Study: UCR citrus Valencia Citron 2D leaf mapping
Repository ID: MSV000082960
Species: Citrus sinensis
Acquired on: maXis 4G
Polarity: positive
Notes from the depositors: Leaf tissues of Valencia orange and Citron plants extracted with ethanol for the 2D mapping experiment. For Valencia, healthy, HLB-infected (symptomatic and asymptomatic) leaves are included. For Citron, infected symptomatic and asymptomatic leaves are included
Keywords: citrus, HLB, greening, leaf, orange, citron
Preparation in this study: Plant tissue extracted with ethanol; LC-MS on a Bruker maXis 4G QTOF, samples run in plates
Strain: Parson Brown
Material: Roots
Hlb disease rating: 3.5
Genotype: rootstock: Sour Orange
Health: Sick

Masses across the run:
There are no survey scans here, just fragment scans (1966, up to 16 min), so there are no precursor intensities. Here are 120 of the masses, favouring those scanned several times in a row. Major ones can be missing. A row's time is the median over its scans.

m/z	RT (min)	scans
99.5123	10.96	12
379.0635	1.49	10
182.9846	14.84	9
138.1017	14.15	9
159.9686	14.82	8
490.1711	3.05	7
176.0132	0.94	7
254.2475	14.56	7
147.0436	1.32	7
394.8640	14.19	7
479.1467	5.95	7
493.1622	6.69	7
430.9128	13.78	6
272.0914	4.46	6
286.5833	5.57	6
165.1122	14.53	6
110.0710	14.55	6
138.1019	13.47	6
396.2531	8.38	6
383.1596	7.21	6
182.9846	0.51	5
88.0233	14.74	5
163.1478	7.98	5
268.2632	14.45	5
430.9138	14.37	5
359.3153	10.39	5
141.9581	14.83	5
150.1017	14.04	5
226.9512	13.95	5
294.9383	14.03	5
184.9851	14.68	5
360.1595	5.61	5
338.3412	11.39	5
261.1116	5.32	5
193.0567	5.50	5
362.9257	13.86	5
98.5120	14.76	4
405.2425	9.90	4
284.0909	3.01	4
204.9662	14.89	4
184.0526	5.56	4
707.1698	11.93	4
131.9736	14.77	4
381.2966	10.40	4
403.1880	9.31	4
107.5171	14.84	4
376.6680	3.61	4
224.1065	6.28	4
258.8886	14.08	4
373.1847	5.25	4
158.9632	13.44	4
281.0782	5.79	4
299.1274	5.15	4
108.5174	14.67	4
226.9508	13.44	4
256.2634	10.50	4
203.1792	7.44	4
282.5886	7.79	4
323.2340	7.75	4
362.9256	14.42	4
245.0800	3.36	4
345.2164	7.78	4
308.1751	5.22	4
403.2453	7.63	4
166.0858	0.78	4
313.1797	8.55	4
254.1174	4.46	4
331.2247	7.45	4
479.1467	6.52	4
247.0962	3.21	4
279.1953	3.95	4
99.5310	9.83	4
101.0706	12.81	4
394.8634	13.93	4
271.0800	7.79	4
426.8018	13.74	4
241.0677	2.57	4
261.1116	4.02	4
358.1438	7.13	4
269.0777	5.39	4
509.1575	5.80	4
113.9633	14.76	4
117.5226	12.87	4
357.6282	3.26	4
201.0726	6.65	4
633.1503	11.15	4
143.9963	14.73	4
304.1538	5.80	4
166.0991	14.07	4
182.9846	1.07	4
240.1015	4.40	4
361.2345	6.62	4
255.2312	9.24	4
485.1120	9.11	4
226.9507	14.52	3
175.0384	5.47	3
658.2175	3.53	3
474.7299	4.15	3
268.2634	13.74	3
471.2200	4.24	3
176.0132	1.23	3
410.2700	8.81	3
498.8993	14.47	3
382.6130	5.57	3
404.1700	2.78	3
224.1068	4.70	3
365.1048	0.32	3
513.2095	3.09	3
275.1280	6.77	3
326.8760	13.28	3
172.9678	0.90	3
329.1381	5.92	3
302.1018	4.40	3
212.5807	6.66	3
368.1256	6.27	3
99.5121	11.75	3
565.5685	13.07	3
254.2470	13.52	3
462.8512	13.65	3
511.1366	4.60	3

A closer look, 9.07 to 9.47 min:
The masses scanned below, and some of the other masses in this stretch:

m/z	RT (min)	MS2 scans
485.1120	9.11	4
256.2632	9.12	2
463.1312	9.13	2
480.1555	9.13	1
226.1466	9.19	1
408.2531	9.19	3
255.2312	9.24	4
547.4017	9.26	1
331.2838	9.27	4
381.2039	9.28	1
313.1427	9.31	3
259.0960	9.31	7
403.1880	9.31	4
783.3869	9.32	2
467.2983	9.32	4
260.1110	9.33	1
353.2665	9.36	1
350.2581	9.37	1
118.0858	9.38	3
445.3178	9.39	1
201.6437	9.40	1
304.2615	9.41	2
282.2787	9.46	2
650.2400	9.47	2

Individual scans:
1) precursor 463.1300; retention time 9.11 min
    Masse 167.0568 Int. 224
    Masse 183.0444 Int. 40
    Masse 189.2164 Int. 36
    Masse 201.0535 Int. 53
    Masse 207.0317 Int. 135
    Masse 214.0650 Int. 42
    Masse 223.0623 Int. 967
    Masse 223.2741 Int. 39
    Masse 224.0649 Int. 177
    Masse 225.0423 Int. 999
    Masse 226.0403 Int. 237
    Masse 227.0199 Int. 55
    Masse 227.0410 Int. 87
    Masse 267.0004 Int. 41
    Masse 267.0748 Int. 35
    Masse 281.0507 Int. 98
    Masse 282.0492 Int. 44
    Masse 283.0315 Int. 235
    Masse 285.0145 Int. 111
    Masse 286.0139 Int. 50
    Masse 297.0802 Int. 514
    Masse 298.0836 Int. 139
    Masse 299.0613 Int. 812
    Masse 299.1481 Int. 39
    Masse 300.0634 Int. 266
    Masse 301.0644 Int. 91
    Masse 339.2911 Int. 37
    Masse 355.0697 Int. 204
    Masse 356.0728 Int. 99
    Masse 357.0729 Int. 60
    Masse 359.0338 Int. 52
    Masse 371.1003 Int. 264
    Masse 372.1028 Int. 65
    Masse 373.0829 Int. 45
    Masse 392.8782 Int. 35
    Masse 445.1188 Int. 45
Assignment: Likely siloxane background ion.

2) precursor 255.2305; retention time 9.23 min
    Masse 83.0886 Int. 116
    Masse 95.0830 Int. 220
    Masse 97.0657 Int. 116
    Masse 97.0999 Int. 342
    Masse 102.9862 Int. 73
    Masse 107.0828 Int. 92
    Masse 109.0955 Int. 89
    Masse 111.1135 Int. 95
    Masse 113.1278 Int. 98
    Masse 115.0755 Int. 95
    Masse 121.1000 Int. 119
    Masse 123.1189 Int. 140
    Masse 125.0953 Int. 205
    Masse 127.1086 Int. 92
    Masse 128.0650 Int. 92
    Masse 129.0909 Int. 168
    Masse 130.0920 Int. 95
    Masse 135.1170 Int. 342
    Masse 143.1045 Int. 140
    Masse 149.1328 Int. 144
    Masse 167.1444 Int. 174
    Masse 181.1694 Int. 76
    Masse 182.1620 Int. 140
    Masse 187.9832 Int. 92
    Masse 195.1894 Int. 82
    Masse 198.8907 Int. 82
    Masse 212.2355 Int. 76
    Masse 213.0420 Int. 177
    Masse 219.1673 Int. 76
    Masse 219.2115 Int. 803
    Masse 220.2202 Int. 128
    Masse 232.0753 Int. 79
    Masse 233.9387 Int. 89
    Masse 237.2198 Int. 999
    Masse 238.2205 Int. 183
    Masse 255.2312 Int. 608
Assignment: The ion is C16H31O2+.
Structure candidates for C16H30O2 [M+H]+, most likely first: 0.13 5-hexadecanolide, CCCCCCCCCCCC1CCCC(=O)O1; 0.07 5-Dodecyldihydro-2(3H)-furanone, CCCCCCCCCCCCC1CCC(=O)O1; 0.03 7-decyloxepan-2-one, CCCCCCCCCCC1CCCCC(=O)O1; 0.77 other
Peak assignments: 97.0657: C6H9O+; 97.0999: C7H13+; 115.0755: C6H11O2+; 121.1000: C9H13+; 125.0953: C8H13O+; 129.0909: C7H13O2+; 135.1170: C10H15+; 167.1444: C11H19O+ (loss of C5H12O); 219.2115: C16H27+ (loss of 2 H2O); 237.2198: C16H29O+ (loss of H2O); 255.2312: C16H31O2+ (precursor)

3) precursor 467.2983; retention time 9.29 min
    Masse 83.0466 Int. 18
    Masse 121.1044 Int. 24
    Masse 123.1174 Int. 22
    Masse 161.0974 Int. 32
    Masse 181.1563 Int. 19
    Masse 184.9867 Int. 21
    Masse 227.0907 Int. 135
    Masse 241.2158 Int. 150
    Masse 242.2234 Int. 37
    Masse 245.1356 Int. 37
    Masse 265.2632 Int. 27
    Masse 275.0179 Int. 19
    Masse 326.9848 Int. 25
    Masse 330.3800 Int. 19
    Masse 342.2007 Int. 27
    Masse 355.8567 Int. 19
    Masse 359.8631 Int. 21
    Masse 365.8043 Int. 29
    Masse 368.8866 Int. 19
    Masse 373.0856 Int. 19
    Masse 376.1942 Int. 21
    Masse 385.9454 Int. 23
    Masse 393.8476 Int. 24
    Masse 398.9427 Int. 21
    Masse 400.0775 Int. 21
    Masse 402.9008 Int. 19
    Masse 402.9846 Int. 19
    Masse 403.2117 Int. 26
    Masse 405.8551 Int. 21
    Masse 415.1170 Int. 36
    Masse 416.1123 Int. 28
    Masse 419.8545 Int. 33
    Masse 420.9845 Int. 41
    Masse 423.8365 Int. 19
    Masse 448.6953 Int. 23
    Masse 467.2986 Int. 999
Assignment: Best ion formula, uncertain: C24H44NaO7+. This ion alone may not settle the call.

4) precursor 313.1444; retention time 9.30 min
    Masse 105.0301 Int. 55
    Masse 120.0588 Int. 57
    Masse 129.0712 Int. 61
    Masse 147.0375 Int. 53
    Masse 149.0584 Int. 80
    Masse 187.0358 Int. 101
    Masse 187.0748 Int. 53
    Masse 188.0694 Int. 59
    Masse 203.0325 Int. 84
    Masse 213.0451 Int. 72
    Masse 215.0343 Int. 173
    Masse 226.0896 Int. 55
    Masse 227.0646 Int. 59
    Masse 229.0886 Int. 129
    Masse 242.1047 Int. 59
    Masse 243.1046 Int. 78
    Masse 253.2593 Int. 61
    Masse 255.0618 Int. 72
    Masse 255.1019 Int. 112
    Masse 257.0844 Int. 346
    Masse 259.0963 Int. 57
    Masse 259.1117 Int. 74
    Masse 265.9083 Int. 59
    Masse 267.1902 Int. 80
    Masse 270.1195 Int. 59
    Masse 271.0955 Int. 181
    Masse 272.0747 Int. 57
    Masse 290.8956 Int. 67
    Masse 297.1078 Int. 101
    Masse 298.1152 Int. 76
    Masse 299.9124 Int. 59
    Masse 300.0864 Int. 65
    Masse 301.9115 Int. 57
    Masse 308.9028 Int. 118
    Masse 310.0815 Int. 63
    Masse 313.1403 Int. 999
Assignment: Best ion formula, uncertain: C19H21O4+. May be an in-source fragment.

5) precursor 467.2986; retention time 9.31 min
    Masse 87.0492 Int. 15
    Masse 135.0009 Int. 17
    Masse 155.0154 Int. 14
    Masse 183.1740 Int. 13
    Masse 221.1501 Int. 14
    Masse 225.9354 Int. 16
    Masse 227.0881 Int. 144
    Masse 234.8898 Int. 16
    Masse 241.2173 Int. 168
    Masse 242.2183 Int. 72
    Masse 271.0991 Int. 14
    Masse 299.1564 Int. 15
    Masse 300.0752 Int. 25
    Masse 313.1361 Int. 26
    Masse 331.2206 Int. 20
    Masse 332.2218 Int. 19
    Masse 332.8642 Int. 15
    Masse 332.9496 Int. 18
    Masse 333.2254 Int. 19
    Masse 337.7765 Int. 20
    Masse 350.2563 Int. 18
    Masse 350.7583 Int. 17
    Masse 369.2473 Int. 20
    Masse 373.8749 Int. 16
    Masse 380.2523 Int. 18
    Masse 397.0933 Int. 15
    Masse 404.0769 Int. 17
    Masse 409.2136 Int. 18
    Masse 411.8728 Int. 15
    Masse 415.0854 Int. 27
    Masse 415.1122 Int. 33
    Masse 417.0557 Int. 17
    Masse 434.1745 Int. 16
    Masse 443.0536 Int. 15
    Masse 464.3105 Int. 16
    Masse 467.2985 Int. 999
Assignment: Best ion formula, uncertain: C24H44NaO7+. This ion alone may not settle the call.
Peak assignments: 183.1740: C12H23O+; 221.1501: C12H22NaO2+; 227.0881: C9H16NaO5+; 241.2173: C15H29O2+; 333.2254: C17H33O6+; 467.2985: C24H44NaO7+ (precursor)

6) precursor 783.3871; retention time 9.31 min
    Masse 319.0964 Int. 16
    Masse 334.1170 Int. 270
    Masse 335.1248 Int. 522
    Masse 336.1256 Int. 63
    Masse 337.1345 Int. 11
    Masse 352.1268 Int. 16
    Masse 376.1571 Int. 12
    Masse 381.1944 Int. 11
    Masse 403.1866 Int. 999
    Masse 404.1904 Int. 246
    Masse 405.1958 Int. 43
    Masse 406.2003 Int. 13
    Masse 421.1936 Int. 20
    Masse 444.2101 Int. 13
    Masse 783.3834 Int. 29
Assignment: Best ion formula, uncertain: C48H56NaO8+.

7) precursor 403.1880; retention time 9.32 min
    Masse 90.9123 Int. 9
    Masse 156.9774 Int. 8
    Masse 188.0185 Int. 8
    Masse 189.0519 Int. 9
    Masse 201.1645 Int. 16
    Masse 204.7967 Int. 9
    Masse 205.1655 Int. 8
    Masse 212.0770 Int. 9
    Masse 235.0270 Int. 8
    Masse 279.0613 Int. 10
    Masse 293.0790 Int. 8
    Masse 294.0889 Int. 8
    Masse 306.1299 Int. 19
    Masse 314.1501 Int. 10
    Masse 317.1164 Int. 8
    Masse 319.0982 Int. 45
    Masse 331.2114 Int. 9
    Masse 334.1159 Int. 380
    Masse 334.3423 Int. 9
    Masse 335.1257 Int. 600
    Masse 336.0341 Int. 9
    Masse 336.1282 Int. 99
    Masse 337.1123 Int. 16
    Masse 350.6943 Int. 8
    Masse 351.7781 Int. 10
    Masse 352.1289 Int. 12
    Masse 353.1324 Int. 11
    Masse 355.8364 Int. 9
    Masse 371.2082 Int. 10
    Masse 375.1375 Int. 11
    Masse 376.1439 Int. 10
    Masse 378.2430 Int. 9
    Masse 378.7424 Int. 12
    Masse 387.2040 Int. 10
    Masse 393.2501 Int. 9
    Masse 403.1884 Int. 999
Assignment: Best ion formula, uncertain: C24H28NaO4+. This scan alone may not settle the call.
Peak assignments: 335.1257: C19H20NaO4+ (loss of C5H8); 403.1884: C24H28NaO4+ (precursor)

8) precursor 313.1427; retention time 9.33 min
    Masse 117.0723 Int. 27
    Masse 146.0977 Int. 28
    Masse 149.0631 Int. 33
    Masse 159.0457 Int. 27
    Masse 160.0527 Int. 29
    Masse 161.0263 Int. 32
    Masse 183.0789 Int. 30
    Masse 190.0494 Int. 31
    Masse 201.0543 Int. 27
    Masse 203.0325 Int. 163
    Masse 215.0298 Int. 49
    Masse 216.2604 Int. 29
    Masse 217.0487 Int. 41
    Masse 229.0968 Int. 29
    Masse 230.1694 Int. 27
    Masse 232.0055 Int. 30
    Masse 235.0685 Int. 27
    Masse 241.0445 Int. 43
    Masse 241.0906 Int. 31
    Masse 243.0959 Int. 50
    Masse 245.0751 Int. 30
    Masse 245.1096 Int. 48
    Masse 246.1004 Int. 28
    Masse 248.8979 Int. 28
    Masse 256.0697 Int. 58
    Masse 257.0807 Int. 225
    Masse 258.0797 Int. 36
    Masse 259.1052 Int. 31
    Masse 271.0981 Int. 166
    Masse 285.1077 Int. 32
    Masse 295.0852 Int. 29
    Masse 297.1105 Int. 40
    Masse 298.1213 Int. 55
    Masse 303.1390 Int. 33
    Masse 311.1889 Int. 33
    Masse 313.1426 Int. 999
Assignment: The ion is C19H21O4+. May be an in-source fragment.

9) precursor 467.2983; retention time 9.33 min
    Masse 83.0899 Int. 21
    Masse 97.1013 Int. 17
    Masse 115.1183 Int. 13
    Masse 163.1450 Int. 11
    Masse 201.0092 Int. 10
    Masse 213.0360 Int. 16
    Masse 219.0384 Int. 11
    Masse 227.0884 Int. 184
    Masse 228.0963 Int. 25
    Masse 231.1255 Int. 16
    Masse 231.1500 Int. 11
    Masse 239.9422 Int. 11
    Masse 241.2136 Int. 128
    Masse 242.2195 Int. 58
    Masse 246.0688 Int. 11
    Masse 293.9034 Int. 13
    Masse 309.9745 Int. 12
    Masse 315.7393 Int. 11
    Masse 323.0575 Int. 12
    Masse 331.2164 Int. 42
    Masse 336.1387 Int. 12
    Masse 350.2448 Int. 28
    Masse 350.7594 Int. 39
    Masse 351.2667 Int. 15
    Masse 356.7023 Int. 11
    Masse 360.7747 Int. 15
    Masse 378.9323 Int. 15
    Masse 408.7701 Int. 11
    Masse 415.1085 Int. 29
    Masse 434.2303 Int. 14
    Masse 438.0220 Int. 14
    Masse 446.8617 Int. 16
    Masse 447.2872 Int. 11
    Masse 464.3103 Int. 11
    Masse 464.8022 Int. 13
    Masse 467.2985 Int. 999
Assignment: Best ion formula, uncertain: C24H44NaO7+. This ion alone may not settle the call.

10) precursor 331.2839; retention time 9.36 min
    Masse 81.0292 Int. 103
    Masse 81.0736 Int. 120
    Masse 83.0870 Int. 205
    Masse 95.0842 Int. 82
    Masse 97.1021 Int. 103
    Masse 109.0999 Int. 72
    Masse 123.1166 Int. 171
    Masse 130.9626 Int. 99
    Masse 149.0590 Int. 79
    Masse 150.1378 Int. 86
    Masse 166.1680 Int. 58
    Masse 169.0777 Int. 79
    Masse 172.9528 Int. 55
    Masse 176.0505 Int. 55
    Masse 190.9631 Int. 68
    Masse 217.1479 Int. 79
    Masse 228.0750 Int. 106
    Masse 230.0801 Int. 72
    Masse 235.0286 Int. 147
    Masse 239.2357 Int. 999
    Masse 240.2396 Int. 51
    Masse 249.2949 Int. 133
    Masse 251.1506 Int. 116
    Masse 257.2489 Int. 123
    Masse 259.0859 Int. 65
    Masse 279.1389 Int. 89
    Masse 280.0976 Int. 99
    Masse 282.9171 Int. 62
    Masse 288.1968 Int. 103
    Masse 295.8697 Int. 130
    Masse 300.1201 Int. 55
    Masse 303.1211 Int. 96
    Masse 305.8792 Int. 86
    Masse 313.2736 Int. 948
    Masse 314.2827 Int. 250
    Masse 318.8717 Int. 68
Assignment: Ion C19H39O4+, likely [M+H]+ of C19H38O4; structure open.
Peak assignments: 95.0842: C7H11+; 97.1021: C7H13+; 109.0999: C8H13+; 123.1166: C9H15+; 239.2357: C16H31O+ (loss of C3H8O3); 257.2489: C16H33O2+ (loss of C3H6O2); 313.2736: C19H37O3+ (loss of H2O)

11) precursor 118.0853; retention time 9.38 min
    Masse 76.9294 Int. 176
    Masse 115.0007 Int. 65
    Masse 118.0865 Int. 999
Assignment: The ion is C5H12NO2+. This scan alone may not settle the call.

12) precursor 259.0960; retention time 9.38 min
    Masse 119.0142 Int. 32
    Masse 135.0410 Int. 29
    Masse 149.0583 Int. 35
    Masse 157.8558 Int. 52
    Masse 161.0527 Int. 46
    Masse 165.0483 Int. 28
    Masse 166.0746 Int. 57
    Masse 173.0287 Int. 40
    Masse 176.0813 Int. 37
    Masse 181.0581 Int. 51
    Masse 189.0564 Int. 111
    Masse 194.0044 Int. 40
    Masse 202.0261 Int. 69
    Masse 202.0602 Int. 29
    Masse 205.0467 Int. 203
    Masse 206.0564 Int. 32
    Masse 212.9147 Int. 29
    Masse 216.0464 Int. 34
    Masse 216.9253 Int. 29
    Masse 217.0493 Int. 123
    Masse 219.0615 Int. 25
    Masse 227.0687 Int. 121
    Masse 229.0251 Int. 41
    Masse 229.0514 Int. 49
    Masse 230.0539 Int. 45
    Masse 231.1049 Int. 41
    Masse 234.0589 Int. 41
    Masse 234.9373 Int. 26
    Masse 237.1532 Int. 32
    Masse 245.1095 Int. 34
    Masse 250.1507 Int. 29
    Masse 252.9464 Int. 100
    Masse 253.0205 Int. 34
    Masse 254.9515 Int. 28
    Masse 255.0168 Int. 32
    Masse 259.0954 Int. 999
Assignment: The ion is C15H15O4+.

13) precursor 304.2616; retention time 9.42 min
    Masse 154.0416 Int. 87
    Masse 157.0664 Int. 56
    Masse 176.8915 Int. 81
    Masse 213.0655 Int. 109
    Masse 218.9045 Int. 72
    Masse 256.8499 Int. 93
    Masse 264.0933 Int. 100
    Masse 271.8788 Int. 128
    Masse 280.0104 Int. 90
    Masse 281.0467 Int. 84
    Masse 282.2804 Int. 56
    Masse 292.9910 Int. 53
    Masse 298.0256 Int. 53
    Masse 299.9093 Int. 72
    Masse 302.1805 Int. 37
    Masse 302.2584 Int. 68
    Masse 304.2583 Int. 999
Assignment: The ion is C18H35NNaO+. This ion alone may not settle the call.

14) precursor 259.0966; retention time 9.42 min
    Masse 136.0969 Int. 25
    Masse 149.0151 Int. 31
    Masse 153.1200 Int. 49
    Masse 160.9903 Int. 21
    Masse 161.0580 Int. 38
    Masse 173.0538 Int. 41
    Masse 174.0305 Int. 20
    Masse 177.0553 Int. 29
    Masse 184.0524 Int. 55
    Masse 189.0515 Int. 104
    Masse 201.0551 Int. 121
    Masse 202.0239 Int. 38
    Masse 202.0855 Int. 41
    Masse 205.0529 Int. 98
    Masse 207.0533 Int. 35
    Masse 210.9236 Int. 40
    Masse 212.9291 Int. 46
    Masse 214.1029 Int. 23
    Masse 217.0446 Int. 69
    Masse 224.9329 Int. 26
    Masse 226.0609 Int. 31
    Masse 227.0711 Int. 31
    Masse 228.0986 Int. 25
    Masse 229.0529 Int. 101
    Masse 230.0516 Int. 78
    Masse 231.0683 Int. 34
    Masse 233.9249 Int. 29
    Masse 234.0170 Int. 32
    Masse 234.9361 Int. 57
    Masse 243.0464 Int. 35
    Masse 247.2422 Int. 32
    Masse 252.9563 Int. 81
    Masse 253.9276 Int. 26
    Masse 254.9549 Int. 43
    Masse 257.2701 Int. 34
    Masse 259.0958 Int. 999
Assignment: Best ion formula, uncertain: C15H15O4+.

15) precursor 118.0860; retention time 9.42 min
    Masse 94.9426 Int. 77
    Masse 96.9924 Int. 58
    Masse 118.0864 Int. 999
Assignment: Best ion formula, uncertain: C5H12NO2+.

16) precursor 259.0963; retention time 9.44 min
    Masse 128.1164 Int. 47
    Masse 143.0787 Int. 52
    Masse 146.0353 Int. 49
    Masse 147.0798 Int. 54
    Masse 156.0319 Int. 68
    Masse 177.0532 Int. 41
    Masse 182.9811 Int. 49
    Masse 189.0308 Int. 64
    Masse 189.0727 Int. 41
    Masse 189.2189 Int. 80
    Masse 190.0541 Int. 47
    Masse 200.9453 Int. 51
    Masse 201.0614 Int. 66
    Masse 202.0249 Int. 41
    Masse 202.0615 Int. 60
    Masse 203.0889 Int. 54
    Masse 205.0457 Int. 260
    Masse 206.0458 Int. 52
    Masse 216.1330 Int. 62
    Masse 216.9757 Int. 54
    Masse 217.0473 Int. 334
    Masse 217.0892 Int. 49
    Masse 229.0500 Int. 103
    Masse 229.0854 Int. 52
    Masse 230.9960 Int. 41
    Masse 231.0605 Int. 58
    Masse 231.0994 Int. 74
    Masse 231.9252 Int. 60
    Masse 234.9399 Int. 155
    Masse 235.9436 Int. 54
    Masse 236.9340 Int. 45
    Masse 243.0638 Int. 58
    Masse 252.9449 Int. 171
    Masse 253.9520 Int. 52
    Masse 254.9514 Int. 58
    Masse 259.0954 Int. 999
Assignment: The ion is C15H15O4+.

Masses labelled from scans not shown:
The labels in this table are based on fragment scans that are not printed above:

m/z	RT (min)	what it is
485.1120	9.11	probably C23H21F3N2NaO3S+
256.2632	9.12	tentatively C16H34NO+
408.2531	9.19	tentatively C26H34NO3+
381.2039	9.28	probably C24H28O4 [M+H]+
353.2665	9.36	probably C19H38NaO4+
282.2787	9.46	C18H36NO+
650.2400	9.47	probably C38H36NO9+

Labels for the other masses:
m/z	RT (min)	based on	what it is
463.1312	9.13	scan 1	probably a siloxane background ion
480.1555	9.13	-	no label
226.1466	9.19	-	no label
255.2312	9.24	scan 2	C16H31O2+
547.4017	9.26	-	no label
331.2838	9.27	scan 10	probably C19H38O4 [M+H]+
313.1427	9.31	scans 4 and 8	tentatively C19H21O4+
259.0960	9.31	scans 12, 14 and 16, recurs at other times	probably C15H15O4+ (perhaps background, or a peak's tail)
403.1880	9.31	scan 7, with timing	probably [M+Na]+ of the molecule that gives 381.2039 (C24H28O4)
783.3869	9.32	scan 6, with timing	probably [2M+Na]+ of the molecule that gives 381.2039 (C24H28O4)
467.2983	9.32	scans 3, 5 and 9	tentatively C24H44NaO7+
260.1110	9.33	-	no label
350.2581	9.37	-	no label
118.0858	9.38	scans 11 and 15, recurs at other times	probably C5H12NO2+ (perhaps background, or a peak's tail)
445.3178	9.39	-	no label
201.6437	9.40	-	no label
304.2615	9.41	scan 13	probably C18H35NNaO+

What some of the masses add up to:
- At 9.28 min, 3 masses probably come from one molecule, C24H28O4: 381.2039 [M+H]+, 403.1880 [M+Na]+ and 783.3869 [2M+Na]+.